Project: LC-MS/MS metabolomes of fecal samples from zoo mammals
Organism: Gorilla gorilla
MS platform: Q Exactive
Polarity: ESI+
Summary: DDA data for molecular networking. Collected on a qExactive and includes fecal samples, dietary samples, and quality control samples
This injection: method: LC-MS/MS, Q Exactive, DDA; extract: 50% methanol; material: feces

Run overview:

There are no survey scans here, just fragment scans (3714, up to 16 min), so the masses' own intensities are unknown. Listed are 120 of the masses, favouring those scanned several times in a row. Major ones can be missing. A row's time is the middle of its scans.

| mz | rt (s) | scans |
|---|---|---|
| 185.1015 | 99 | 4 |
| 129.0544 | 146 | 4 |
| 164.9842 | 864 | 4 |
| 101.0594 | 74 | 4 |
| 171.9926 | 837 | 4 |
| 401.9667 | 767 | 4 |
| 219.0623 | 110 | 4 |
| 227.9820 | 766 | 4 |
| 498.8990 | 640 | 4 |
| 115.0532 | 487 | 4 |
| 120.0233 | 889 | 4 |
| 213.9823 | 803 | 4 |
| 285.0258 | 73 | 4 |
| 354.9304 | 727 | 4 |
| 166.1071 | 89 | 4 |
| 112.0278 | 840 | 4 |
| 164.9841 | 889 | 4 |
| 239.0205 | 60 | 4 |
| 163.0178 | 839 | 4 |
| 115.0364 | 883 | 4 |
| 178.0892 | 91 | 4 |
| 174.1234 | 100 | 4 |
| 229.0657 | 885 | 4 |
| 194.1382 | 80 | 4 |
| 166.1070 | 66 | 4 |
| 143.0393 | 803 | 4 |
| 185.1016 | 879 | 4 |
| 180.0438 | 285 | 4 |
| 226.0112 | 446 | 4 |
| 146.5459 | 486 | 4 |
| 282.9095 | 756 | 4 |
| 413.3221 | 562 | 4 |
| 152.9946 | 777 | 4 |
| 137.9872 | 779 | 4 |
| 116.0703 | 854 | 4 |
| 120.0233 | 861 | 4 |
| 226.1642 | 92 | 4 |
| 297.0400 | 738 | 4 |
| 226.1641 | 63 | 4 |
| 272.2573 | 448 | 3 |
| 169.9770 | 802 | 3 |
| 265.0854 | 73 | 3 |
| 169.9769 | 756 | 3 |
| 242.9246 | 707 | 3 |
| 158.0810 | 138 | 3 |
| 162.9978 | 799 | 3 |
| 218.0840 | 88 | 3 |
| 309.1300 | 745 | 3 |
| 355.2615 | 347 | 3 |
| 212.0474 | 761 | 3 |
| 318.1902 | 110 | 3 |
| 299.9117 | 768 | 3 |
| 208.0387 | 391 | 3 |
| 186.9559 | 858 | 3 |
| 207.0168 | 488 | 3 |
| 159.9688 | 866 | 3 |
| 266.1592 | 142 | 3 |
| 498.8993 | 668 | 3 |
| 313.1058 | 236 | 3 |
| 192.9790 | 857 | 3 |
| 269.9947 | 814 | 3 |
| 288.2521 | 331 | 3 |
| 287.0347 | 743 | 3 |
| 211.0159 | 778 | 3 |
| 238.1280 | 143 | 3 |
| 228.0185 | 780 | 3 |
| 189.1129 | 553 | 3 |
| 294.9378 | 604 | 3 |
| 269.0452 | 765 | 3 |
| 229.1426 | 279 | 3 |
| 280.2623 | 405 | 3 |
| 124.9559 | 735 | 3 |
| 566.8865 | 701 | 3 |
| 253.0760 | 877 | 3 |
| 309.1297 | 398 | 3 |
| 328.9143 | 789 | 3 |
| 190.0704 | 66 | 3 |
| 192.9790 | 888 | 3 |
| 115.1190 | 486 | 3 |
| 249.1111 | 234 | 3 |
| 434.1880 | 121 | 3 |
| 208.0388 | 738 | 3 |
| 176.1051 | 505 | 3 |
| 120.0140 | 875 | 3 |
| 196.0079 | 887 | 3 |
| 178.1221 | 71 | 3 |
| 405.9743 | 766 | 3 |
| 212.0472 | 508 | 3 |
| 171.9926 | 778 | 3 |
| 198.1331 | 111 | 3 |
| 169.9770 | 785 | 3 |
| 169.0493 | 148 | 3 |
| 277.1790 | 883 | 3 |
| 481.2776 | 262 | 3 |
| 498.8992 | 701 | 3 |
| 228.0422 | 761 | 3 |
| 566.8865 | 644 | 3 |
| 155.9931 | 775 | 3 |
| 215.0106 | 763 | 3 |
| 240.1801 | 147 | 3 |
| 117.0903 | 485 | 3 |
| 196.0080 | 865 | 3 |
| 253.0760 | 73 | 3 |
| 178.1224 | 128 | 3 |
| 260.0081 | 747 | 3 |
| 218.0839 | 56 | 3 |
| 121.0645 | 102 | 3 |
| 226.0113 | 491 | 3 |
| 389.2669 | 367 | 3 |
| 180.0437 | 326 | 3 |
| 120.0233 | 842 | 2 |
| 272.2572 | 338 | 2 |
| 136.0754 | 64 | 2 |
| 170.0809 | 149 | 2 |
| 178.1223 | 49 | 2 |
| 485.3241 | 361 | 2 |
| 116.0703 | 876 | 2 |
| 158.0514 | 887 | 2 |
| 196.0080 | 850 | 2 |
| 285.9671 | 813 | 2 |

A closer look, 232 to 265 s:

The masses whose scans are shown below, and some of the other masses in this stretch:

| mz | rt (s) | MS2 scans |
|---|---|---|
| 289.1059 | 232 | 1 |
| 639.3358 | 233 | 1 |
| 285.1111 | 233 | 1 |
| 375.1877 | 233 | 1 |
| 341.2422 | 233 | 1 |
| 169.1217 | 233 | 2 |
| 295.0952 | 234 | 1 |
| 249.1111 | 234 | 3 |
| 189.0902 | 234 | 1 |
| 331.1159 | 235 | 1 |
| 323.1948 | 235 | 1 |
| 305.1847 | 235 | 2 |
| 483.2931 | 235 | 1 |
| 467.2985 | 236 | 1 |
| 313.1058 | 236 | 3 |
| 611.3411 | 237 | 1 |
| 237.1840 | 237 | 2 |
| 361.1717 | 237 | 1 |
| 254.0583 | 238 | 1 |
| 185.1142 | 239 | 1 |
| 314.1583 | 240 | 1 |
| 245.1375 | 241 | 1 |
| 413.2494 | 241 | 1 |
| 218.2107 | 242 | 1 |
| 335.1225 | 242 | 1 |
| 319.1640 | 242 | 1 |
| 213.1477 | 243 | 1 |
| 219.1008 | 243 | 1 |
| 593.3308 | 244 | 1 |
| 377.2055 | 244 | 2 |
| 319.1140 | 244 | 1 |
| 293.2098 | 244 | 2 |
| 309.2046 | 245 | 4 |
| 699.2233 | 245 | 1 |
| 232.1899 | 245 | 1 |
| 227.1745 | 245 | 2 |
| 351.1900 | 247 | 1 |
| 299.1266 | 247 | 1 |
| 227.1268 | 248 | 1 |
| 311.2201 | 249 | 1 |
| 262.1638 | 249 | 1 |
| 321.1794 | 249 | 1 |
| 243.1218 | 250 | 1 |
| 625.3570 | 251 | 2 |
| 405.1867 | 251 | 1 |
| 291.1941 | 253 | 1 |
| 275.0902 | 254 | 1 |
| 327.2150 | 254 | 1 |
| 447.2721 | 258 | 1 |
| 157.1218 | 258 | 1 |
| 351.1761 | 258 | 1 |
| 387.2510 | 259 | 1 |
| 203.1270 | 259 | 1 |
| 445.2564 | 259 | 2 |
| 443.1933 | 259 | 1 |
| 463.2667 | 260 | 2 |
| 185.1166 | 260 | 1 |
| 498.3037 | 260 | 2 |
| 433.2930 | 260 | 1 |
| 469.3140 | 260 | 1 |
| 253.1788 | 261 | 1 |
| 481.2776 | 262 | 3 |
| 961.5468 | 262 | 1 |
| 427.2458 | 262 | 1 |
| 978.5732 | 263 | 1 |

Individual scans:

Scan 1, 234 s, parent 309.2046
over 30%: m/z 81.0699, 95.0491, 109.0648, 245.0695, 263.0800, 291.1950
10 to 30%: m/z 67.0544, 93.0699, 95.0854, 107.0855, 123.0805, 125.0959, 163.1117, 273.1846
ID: Ion formula C18H29O4+; adduct and structure open. (p = 0.99).
Peaks:
67.0544: C5H7+
81.0699: C6H9+
93.0699: C7H9+
95.0491: C6H7O+
95.0854: C7H11+
107.0855: C8H11+
109.0648: C7H9O+
123.0805: C8H11O+ loss of C10H18O3
125.0959: C8H13O+ loss of C10H16O3
163.1117: C11H15O+ loss of C7H14O3
273.1846: C18H25O2+ loss of 2 H2O
291.1950: C18H27O3+ loss of H2O

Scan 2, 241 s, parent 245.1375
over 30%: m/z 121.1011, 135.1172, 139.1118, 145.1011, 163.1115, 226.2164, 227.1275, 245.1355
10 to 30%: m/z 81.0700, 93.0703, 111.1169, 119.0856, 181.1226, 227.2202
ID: Ion C12H21O5+, likely [M+H]+ of C12H20O5; structure open. (p = 0.89).
Structure candidates for C12H20O5 [M+H]+, most likely first:
Pandangolide 1a, CC1CCCCCC(O)C(=O)C(O)CC(=O)O1, p=9%
6-[5-(carboxymethyl)oxolan-2-yl]hexanoic acid, O=C(O)CCCCCC1CCC(CC(=O)O)O1, p=5%
O=C(O)CCCCCCCC1OC(=O)CC1O, p=3%
something else, p=83%
Peaks:
81.0700: C6H9+ loss of C6H12O5
93.0703: C7H9+ loss of C5H12O5
111.1169: C8H15+ loss of C4H6O5
119.0856: C9H11+
121.1011: C9H13+ loss of C3H8O5
135.1172: C10H15+ loss of C2H6O5
139.1118: C9H15O+ loss of C3H6O4
145.1011: C11H13+
163.1115: C11H15O+
181.1226: C11H17O2+ loss of CH2O2 + H2O
227.1275: C12H19O4+ loss of H2O
245.1355: C12H21O5+ (precursor)

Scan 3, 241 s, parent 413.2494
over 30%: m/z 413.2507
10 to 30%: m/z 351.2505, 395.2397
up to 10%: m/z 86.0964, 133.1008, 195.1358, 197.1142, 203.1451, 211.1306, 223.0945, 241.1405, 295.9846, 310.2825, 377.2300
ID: Ion formula probably C20H38NaO7+. (p = 0.65).
Peaks:
197.1142: C9H18NaO3+
223.0945: C10H16NaO4+ loss of C10H22O3
241.1405: C11H22NaO4+ loss of C9H16O3
351.2505: C19H36NaO4+ loss of CH2O3
395.2397: C20H36NaO6+ loss of H2O
413.2507: C20H38NaO7+ (precursor)

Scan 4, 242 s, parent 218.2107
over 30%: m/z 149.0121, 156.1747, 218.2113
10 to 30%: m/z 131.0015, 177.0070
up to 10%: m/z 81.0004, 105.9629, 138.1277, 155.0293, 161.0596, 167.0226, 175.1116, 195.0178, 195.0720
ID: Ion C12H28NO2+, likely [M+H]+ of C12H27NO2; structure open. (p = 0.98). Class: Organonitrogen compounds.
Structure candidates for C12H27NO2 [M+H]+, most likely first:
2-[2-(octylamino)ethoxy]ethanol, CCCCCCCCNCCOCCO, p=29%
something else, p=71%
Peaks:
138.1277: C9H16N+
156.1747: C10H22N+ loss of C2H6O2
218.2113: C12H28NO2+ (precursor)

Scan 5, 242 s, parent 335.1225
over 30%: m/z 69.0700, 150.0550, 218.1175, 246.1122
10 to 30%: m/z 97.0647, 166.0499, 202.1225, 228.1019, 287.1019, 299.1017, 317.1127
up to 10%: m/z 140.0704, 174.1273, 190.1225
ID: Ion formula C16H19N2O6+; adduct and structure open. (p = 0.95).
Peaks:
69.0700: C5H9+
97.0647: C6H9O+
140.0704: C7H10NO2+ loss of C9H9NO4
150.0550: C8H8NO2+ loss of C8H11NO4
166.0499: C8H8NO3+ loss of C8H11NO3
174.1273: C12H16N+ loss of C4H3NO6
190.1225: C12H16NO+ loss of C4H3NO5
202.1225: C13H16NO+ loss of C3H3NO5
218.1175: C13H16NO2+ loss of C3H3NO4
228.1019: C14H14NO2+ loss of C2H5NO4
246.1122: C14H16NO3+ loss of C2H3NO3
287.1019: C15H15N2O4+ loss of CH4O2
299.1017: C16H15N2O4+ loss of 2 H2O
317.1127: C16H17N2O5+ loss of H2O

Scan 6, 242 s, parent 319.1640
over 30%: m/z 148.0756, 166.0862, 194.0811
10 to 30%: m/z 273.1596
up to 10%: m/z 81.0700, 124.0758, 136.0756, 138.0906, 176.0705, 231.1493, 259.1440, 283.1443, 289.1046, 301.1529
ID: Ion C17H23N2O4+, likely [M+H]+ of C17H22N2O4; structure open. (p = 0.94).
Peaks:
124.0758: C7H10NO+ loss of C10H13NO3
148.0756: C9H10NO+ loss of C8H13NO3
166.0862: C9H12NO2+ loss of C8H11NO2
194.0811: C10H12NO3+ loss of C7H11NO
231.1493: C14H19N2O+ loss of C3H4O3
259.1440: C15H19N2O2+ loss of C2H4O2
273.1596: C16H21N2O2+ loss of CH2O2

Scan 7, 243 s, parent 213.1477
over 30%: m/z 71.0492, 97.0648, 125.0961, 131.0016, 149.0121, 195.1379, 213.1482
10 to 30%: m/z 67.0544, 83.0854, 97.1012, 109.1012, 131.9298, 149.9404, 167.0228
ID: Ion formula C12H21O3+; adduct and structure open. (p = 1.00).
Peaks:
67.0544: C5H7+ loss of C7H14O3
71.0492: C4H7O+ loss of C8H14O2
83.0854: C6H11+ loss of C6H10O3
97.0648: C6H9O+ loss of C6H12O2
97.1012: C7H13+ loss of C5H8O3
109.1012: C8H13+ loss of C4H8O3
125.0961: C8H13O+ loss of C4H8O2
195.1379: C12H19O2+ loss of H2O
213.1482: C12H21O3+ (precursor)

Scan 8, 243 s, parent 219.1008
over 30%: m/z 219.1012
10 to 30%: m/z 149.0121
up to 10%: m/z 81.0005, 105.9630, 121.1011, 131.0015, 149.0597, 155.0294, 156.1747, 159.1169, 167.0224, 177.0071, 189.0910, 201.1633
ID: Ion formula C13H15O3+; adduct and structure open. A better scan would help confirm this.

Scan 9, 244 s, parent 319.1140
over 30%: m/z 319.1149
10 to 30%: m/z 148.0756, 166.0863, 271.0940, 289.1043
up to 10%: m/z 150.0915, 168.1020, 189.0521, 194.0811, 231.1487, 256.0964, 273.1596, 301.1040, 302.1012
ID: Ion formula C15H20NaO6+; adduct and structure open. Another ion of the same compound would help confirm this.

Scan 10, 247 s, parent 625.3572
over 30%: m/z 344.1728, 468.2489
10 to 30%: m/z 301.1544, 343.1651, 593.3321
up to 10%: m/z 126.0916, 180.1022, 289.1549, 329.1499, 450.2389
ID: Ion C34H49N4O7+, likely [M+H]+ of C34H48N4O7; structure open. (p = 0.97). Class: Tetrapyrroles and derivatives.
Peaks:
289.1549: C16H21N2O3+
301.1544: C17H21N2O3+
329.1499: C18H21N2O4+
343.1651: C19H23N2O4+
344.1728: C19H24N2O4+•
468.2489: C26H34N3O5+ loss of C8H15NO2
593.3321: C33H45N4O6+ loss of CH4O

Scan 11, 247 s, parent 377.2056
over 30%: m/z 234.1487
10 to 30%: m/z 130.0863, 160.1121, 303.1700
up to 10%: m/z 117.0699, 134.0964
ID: Neutral formula C20H28N2O5 ([M+H]+); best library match Enalapril, SMILES CCOC(=O)C(CCc1ccccc1)NC(C)C(=O)N1CCCC1C(=O)O. Compound class: Organic acids and derivatives / Carboxylic acids and derivatives.
Peaks:
117.0699: C9H9+
130.0863: C6H12NO2+
134.0964: C9H12N+
160.1121: C11H14N+
234.1487: C14H20NO2+ (piece *C(C)NC(CCc1ccccc1)C(=O)OCC)
303.1700: C17H23N2O3+ (piece *C(CCc1ccccc1)NC(C)C(=O)N1CCCC1C(=O)O)

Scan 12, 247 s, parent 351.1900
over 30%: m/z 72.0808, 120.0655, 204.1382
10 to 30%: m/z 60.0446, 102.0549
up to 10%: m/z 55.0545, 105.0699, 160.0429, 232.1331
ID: Ion C18H27N2O5+, likely [M+H]+ of C18H26N2O5; structure open. (p = 0.98). Class: Carboxylic acids and derivatives.
Peaks:
60.0446: C2H6NO+
72.0808: C4H10N+
102.0549: C4H8NO2+
120.0655: C4H10NO3+
204.1382: C13H18NO+ loss of C5H9NO4

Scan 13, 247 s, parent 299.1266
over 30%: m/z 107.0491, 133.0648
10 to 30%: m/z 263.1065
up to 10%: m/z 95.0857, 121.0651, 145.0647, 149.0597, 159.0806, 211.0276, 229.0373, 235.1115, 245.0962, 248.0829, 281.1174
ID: [M+H]+, C18H18O4, O=C1OCC(Cc2cccc(O)c2)C1Cc1cccc(O)c1, Enterolactone [level 2]. Compound class: Lignans, neolignans and related compounds / Furanoid lignans.
Peaks:
107.0491: C7H7O+ (piece *Cc1cccc(O)c1)
121.0651: C8H9O+ loss of C10H10O3
133.0648: C9H9O+ loss of C9H10O3
145.0647: C10H9O+ loss of C8H10O3
149.0597: C9H9O2+ loss of C9H10O2
159.0806: C11H11O+ loss of C7H8O3
235.1115: C17H15O+ loss of CH2O2 + H2O
245.0962: C18H13O+ loss of 3 H2O
263.1065: C18H15O2+ loss of 2 H2O
281.1174: C18H17O3+ loss of H2O

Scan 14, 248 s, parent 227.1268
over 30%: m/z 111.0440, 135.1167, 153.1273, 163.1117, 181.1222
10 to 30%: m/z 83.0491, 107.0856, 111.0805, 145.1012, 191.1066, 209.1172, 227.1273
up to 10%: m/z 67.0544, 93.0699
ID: Ion formula C12H19O4+; adduct and structure open. Possibly formed in the source. (p = 1.00).
Peaks:
67.0544: C5H7+ loss of C7H12O4
83.0491: C5H7O+ loss of C7H12O3
93.0699: C7H9+ loss of C5H10O4
107.0856: C8H11+ loss of C4H8O4
111.0440: C6H7O2+ loss of C6H12O2
111.0805: C7H11O+ loss of C5H8O3
135.1167: C10H15+ loss of C2H4O4
145.1012: C11H13+
153.1273: C10H17O+ loss of C2H2O3
163.1117: C11H15O+ loss of CH2O2 + H2O
181.1222: C11H17O2+ loss of CH2O2
191.1066: C12H15O2+ loss of 2 H2O
209.1172: C12H17O3+ loss of H2O
227.1273: C12H19O4+ (precursor)

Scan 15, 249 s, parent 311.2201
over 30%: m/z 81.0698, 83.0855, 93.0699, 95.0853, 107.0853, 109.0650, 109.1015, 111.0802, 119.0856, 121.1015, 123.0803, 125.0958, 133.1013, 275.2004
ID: Ion formula C18H31O4+; adduct and structure open. (p = 1.00).
Peaks:
81.0698: C6H9+
83.0855: C6H11+
93.0699: C7H9+
95.0853: C7H11+
107.0853: C8H11+
109.0650: C7H9O+
109.1015: C8H13+
111.0802: C7H11O+
119.0856: C9H11+ loss of C9H20O4
121.1015: C9H13+ loss of C9H18O4
123.0803: C8H11O+ loss of C10H20O3
125.0958: C8H13O+ loss of C10H18O3
133.1013: C10H13+ loss of C8H18O4
275.2004: C18H27O2+ loss of 2 H2O

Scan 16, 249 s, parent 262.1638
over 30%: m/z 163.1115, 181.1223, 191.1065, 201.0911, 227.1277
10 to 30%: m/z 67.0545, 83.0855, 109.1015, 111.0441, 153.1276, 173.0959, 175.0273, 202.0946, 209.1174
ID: Ion C12H24NO5+, likely [M+NH4]+ of C12H20O5; structure open. (p = 0.93).
Peaks:
67.0545: C5H7+ loss of C7H17NO5
83.0855: C6H11+ loss of C6H13NO5
109.1015: C8H13+ loss of C4H11NO5
111.0441: C6H7O2+
153.1276: C10H17O+ loss of C2H7NO4
163.1115: C11H15O+
173.0959: C12H13O+
181.1223: C11H17O2+
191.1065: C12H15O2+
209.1174: C12H17O3+ loss of 2 H2O + NH3
227.1277: C12H19O4+ loss of H2O + NH3

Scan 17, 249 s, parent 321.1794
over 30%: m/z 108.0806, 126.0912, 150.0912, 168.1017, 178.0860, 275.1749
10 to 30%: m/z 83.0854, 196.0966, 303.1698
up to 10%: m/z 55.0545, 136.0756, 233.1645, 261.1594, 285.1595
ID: Ion C17H25N2O4+, likely [M+H]+ of C17H24N2O4; structure open. (p = 0.92).
Peaks:
55.0545: C4H7+
83.0854: C6H11+
108.0806: C7H10N+
126.0912: C7H12NO+ loss of C10H13NO3
136.0756: C8H10NO+ loss of C9H15NO3
150.0912: C9H12NO+ loss of C8H13NO3
168.1017: C9H14NO2+ loss of C8H11NO2
178.0860: C10H12NO2+ loss of C7H13NO2
196.0966: C10H14NO3+ loss of C7H11NO
233.1645: C14H21N2O+ loss of C3H4O3
261.1594: C15H21N2O2+ loss of C2H4O2
275.1749: C16H23N2O2+ loss of CH2O2
285.1595: C17H21N2O2+ loss of 2 H2O
303.1698: C17H23N2O3+ loss of H2O

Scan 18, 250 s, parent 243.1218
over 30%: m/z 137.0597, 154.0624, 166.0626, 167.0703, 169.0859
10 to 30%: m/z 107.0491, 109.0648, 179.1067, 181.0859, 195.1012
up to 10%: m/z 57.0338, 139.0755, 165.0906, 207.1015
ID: Level 3: related to the [M+H]+ ion of Guaifenesin, COc1ccccc1OCC(O)CO, with +C2H4O (+44.0262 Da). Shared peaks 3, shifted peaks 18. Formula C12H18O5, [M+H]+. Treat the relationship as a lead only.
Peaks:
57.0338: C3H5O+ loss of C9H14O4
107.0491: C7H7O+ loss of C5H12O4
109.0648: C7H9O+ loss of C5H10O4
137.0597: C8H9O2+ loss of C4H10O3
139.0755: C8H11O2+ loss of C4H8O3
154.0624: C8H10O3+•
165.0906: C10H13O2+ loss of C2H6O3
166.0626: C9H10O3+•
167.0703: C9H11O3+ loss of C3H8O2
169.0859: C9H13O3+ loss of C3H6O2
179.1067: C11H15O2+ loss of CH2O2 + H2O
181.0859: C10H13O3+ loss of C2H6O2
195.1012: C11H15O3+ loss of CH4O2
207.1015: C12H15O3+ loss of 2 H2O

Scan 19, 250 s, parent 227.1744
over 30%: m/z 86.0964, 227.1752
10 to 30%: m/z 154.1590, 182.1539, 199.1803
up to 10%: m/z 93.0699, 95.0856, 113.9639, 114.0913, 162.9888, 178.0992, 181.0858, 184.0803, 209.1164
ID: Ion C12H23N2O2+, likely [M+H]+ of C12H22N2O2; structure open. (p = 0.95). Class: Carboxylic acids and derivatives.
Structure candidates for C12H22N2O2 [M+H]+, most likely first:
Cyclo(L-leucyl-leucyl), CC(C)CC1NC(=O)C(CC(C)C)NC1=O, p=51%
Cyclo-(Leu-Ile), CCC(C)C1N=C(O)C(CC(C)C)N=C1O, p=4%
something else, p=45%
Peaks:
86.0964: C5H12N+ loss of C7H11NO2
114.0913: C6H12NO+ loss of C6H11NO
154.1590: C10H20N+ loss of C2H3NO2
182.1539: C11H20NO+ loss of CH3NO
199.1803: C11H23N2O+ loss of CO
227.1752: C12H23N2O2+ (precursor)

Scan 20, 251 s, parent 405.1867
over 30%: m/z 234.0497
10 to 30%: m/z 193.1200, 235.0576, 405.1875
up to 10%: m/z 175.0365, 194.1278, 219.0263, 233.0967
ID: Ion C20H30NaO7+, likely [M+Na]+ of C20H30O7; structure open. (p = 0.82).
Structure candidates for C20H30O7 [M+Na]+, most likely first:
COC(=O)c1cc(OC)c(OCC=C(C)CCC(O)C(C)(C)O)c(OC)c1 (in silico), p=5%
C=CC(C)(CCC(O)C(C)(C)O)Oc1cc(OC)c(O)cc1CC(=O)OC (in silico), p=5%
something else, p=90%
Peaks:
175.0365: C8H8NaO3+
193.1200: C10H18NaO2+
219.0263: C9H8NaO5+ loss of C11H22O2
233.0967: C17H13O+
234.0497: C10H11NaO5+•
235.0576: C10H12NaO5+ loss of C10H18O2
405.1875: C20H30NaO7+ (precursor)

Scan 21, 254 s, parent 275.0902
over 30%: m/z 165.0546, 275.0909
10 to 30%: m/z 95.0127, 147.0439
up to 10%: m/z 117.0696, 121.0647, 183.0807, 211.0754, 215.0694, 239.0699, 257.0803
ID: Ion formula C15H15O5+; adduct and structure open. (p = 0.99).
Peaks:
95.0127: C5H3O2+ loss of C10H12O3
147.0439: C9H7O2+ loss of C6H8O3
165.0546: C9H9O3+ loss of C6H6O2
257.0803: C15H13O4+ loss of H2O
275.0909: C15H15O5+ (precursor)

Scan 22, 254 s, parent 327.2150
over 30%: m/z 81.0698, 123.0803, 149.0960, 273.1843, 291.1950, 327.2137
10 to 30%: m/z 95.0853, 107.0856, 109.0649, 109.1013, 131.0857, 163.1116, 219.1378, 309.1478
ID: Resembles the [M+H-H2O]+ spectrum of FA 18:2;O3 (m/z 311.2217); the precursor differs by +O. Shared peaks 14, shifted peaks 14. That gives C18H31O5+. Treat the relationship as a lead only.
Peaks:
81.0698: C6H9+
95.0853: C7H11+
107.0856: C8H11+
109.0649: C7H9O+
109.1013: C8H13+
123.0803: C8H11O+
131.0857: C10H11+
149.0960: C10H13O+ loss of C8H18O4
163.1116: C11H15O+ loss of C7H16O4
273.1843: C18H25O2+ loss of 3 H2O
291.1950: C18H27O3+ loss of 2 H2O
327.2137: C18H31O5+ (precursor)

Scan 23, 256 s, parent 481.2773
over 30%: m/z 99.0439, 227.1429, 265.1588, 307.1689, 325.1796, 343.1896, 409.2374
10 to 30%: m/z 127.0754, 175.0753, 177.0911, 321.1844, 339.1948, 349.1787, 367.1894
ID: Ion formula probably C26H41O8+. A better scan would help confirm this. (p = 0.73).
Peaks:
99.0439: C5H7O2+
127.0754: C7H11O2+
175.0753: C11H11O2+
177.0911: C11H13O2+
227.1429: C16H19O+
349.1787: C23H25O3+
367.1894: C23H27O4+
409.2374: C26H33O4+

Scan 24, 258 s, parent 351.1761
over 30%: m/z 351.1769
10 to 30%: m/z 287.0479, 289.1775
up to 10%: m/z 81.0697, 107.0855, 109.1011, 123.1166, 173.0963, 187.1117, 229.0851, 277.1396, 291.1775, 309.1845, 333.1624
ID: Ion formula probably C17H28NaO6+. (p = 0.79).
Peaks:
81.0697: C6H9+
107.0855: C8H11+
109.1011: C8H13+
123.1166: C9H15+
173.0963: C12H13O+
187.1117: C13H15O+
289.1775: C16H26NaO3+ loss of CH2O3
351.1769: C17H28NaO6+ (precursor)

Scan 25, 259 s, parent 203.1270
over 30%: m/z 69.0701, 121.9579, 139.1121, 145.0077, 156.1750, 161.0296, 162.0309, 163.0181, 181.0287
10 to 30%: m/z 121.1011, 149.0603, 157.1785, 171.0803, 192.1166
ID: Ion C10H19O4+, likely [M+H]+ of C10H18O4; structure open.

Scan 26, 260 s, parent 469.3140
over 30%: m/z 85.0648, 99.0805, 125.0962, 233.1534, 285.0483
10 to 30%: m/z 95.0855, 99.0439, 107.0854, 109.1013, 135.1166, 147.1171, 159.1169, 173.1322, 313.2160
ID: Ion formula probably C26H45O7+. (p = 0.57).
Peaks:
85.0648: C5H9O+
95.0855: C7H11+
99.0439: C5H7O2+
99.0805: C6H11O+
107.0854: C8H11+
109.1013: C8H13+
125.0962: C8H13O+
135.1166: C10H15+
147.1171: C11H15+
159.1169: C12H15+
173.1322: C13H17+
233.1534: C15H21O2+

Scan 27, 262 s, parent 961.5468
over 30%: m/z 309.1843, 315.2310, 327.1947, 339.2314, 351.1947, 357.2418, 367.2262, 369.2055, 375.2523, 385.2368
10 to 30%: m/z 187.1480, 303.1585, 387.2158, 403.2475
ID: No formula scored well. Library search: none.

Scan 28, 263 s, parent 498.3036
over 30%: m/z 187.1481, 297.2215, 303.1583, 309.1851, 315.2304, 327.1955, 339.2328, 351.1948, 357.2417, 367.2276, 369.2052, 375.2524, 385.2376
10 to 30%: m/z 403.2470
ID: Ion C26H44NO8+, likely [M+NH4]+ of C26H40O8; structure open. (p = 0.84).
Peaks:
187.1481: C14H19+
339.2328: C23H31O2+
351.1948: C23H27O3+
357.2417: C23H33O3+
367.2276: C24H31O3+
369.2052: C23H29O4+
375.2524: C23H35O4+ loss of C3H9NO4
385.2376: C24H33O4+
403.2470: C24H35O5+

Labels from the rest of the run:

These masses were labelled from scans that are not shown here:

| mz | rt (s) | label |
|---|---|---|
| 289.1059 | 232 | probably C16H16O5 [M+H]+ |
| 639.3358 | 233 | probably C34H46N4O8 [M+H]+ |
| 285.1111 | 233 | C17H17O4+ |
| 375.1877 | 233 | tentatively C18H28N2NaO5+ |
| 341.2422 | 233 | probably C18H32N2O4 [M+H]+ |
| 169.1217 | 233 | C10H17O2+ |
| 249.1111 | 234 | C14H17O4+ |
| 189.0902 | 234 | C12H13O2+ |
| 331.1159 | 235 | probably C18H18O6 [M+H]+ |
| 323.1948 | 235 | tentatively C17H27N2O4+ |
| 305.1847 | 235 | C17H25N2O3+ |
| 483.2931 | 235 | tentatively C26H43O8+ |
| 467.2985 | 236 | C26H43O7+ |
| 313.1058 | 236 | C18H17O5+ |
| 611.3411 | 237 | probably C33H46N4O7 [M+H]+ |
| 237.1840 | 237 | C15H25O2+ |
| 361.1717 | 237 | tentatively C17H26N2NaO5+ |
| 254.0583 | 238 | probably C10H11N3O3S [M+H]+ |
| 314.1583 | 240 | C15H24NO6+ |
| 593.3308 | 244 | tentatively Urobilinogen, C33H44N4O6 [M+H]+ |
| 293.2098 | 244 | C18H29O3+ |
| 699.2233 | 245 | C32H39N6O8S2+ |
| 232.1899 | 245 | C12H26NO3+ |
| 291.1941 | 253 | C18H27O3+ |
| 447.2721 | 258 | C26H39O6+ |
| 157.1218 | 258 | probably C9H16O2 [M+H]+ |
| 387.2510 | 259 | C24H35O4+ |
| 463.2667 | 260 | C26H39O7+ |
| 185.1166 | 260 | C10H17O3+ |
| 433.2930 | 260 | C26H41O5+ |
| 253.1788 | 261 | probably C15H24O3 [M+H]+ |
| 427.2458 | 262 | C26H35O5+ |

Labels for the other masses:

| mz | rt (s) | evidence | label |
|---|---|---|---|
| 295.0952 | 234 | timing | probably [M+H-2H2O]+ of the molecule that gives 331.1159 (C18H18O6) |
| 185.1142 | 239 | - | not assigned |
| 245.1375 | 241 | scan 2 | probably C12H20O5 [M+H]+ |
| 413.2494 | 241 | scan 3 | tentatively C20H38NaO7+ |
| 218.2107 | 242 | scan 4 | probably C12H27NO2 [M+H]+ |
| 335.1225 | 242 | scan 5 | C16H19N2O6+ |
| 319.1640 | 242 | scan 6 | probably C17H22N2O4 [M+H]+ |
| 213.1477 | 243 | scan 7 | C12H21O3+ |
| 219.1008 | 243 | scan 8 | probably C13H15O3+ |
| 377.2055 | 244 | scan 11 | putatively Enalapril, C20H28N2O5 [M+H]+ |
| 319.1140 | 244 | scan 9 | probably C15H20NaO6+ |
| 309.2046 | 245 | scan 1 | C18H29O4+ |
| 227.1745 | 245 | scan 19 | probably C12H22N2O2 [M+H]+ |
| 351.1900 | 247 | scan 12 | probably C18H26N2O5 [M+H]+ |
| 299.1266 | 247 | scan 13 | putatively Enterolactone, C18H18O4 [M+H]+ |
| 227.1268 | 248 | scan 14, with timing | probably [M+H-H2O]+ of the molecule that gives 262.1638 (C12H20O5) |
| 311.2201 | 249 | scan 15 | C18H31O4+ |
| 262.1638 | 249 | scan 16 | probably C12H20O5 [M+NH4]+ |
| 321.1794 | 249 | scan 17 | probably C17H24N2O4 [M+H]+ |
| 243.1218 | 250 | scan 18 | probably C12H18O5 [M+H]+ |
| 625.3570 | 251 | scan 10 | probably C34H48N4O7 [M+H]+ |
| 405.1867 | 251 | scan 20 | probably C20H30O7 [M+Na]+ |
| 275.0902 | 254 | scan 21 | C15H15O5+ |
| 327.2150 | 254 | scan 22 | C18H31O5+ |
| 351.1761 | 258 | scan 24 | tentatively C17H28NaO6+ |
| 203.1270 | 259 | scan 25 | probably C10H18O4 [M+H]+ |
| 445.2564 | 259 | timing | probably [M+H-2H2O]+ of the molecule that gives 498.3037 (C26H40O8) |
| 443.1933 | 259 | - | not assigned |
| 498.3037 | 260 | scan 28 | probably C26H40O8 [M+NH4]+ |
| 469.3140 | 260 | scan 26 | tentatively C26H45O7+ |
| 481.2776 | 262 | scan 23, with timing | probably [M+H]+ of the molecule that gives 498.3037 (C26H40O8) |
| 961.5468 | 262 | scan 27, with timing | probably [2M+H]+ of the molecule that gives 498.3037 (C26H40O8) |
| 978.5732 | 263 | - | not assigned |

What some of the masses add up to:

- At 235 s, 2 masses probably come from one molecule, C18H18O6: 331.1159 [M+H]+ and 295.0952 [M+H-2H2O]+.
- At 249 s, 2 masses probably come from one molecule, C12H20O5: 262.1638 [M+NH4]+ and 227.1268 [M+H-H2O]+.
- At 260 s, 4 masses probably come from one molecule, C26H40O8: 498.3037 [M+NH4]+, 481.2776 [M+H]+, 445.2564 [M+H-2H2O]+ and 961.5468 [2M+H]+.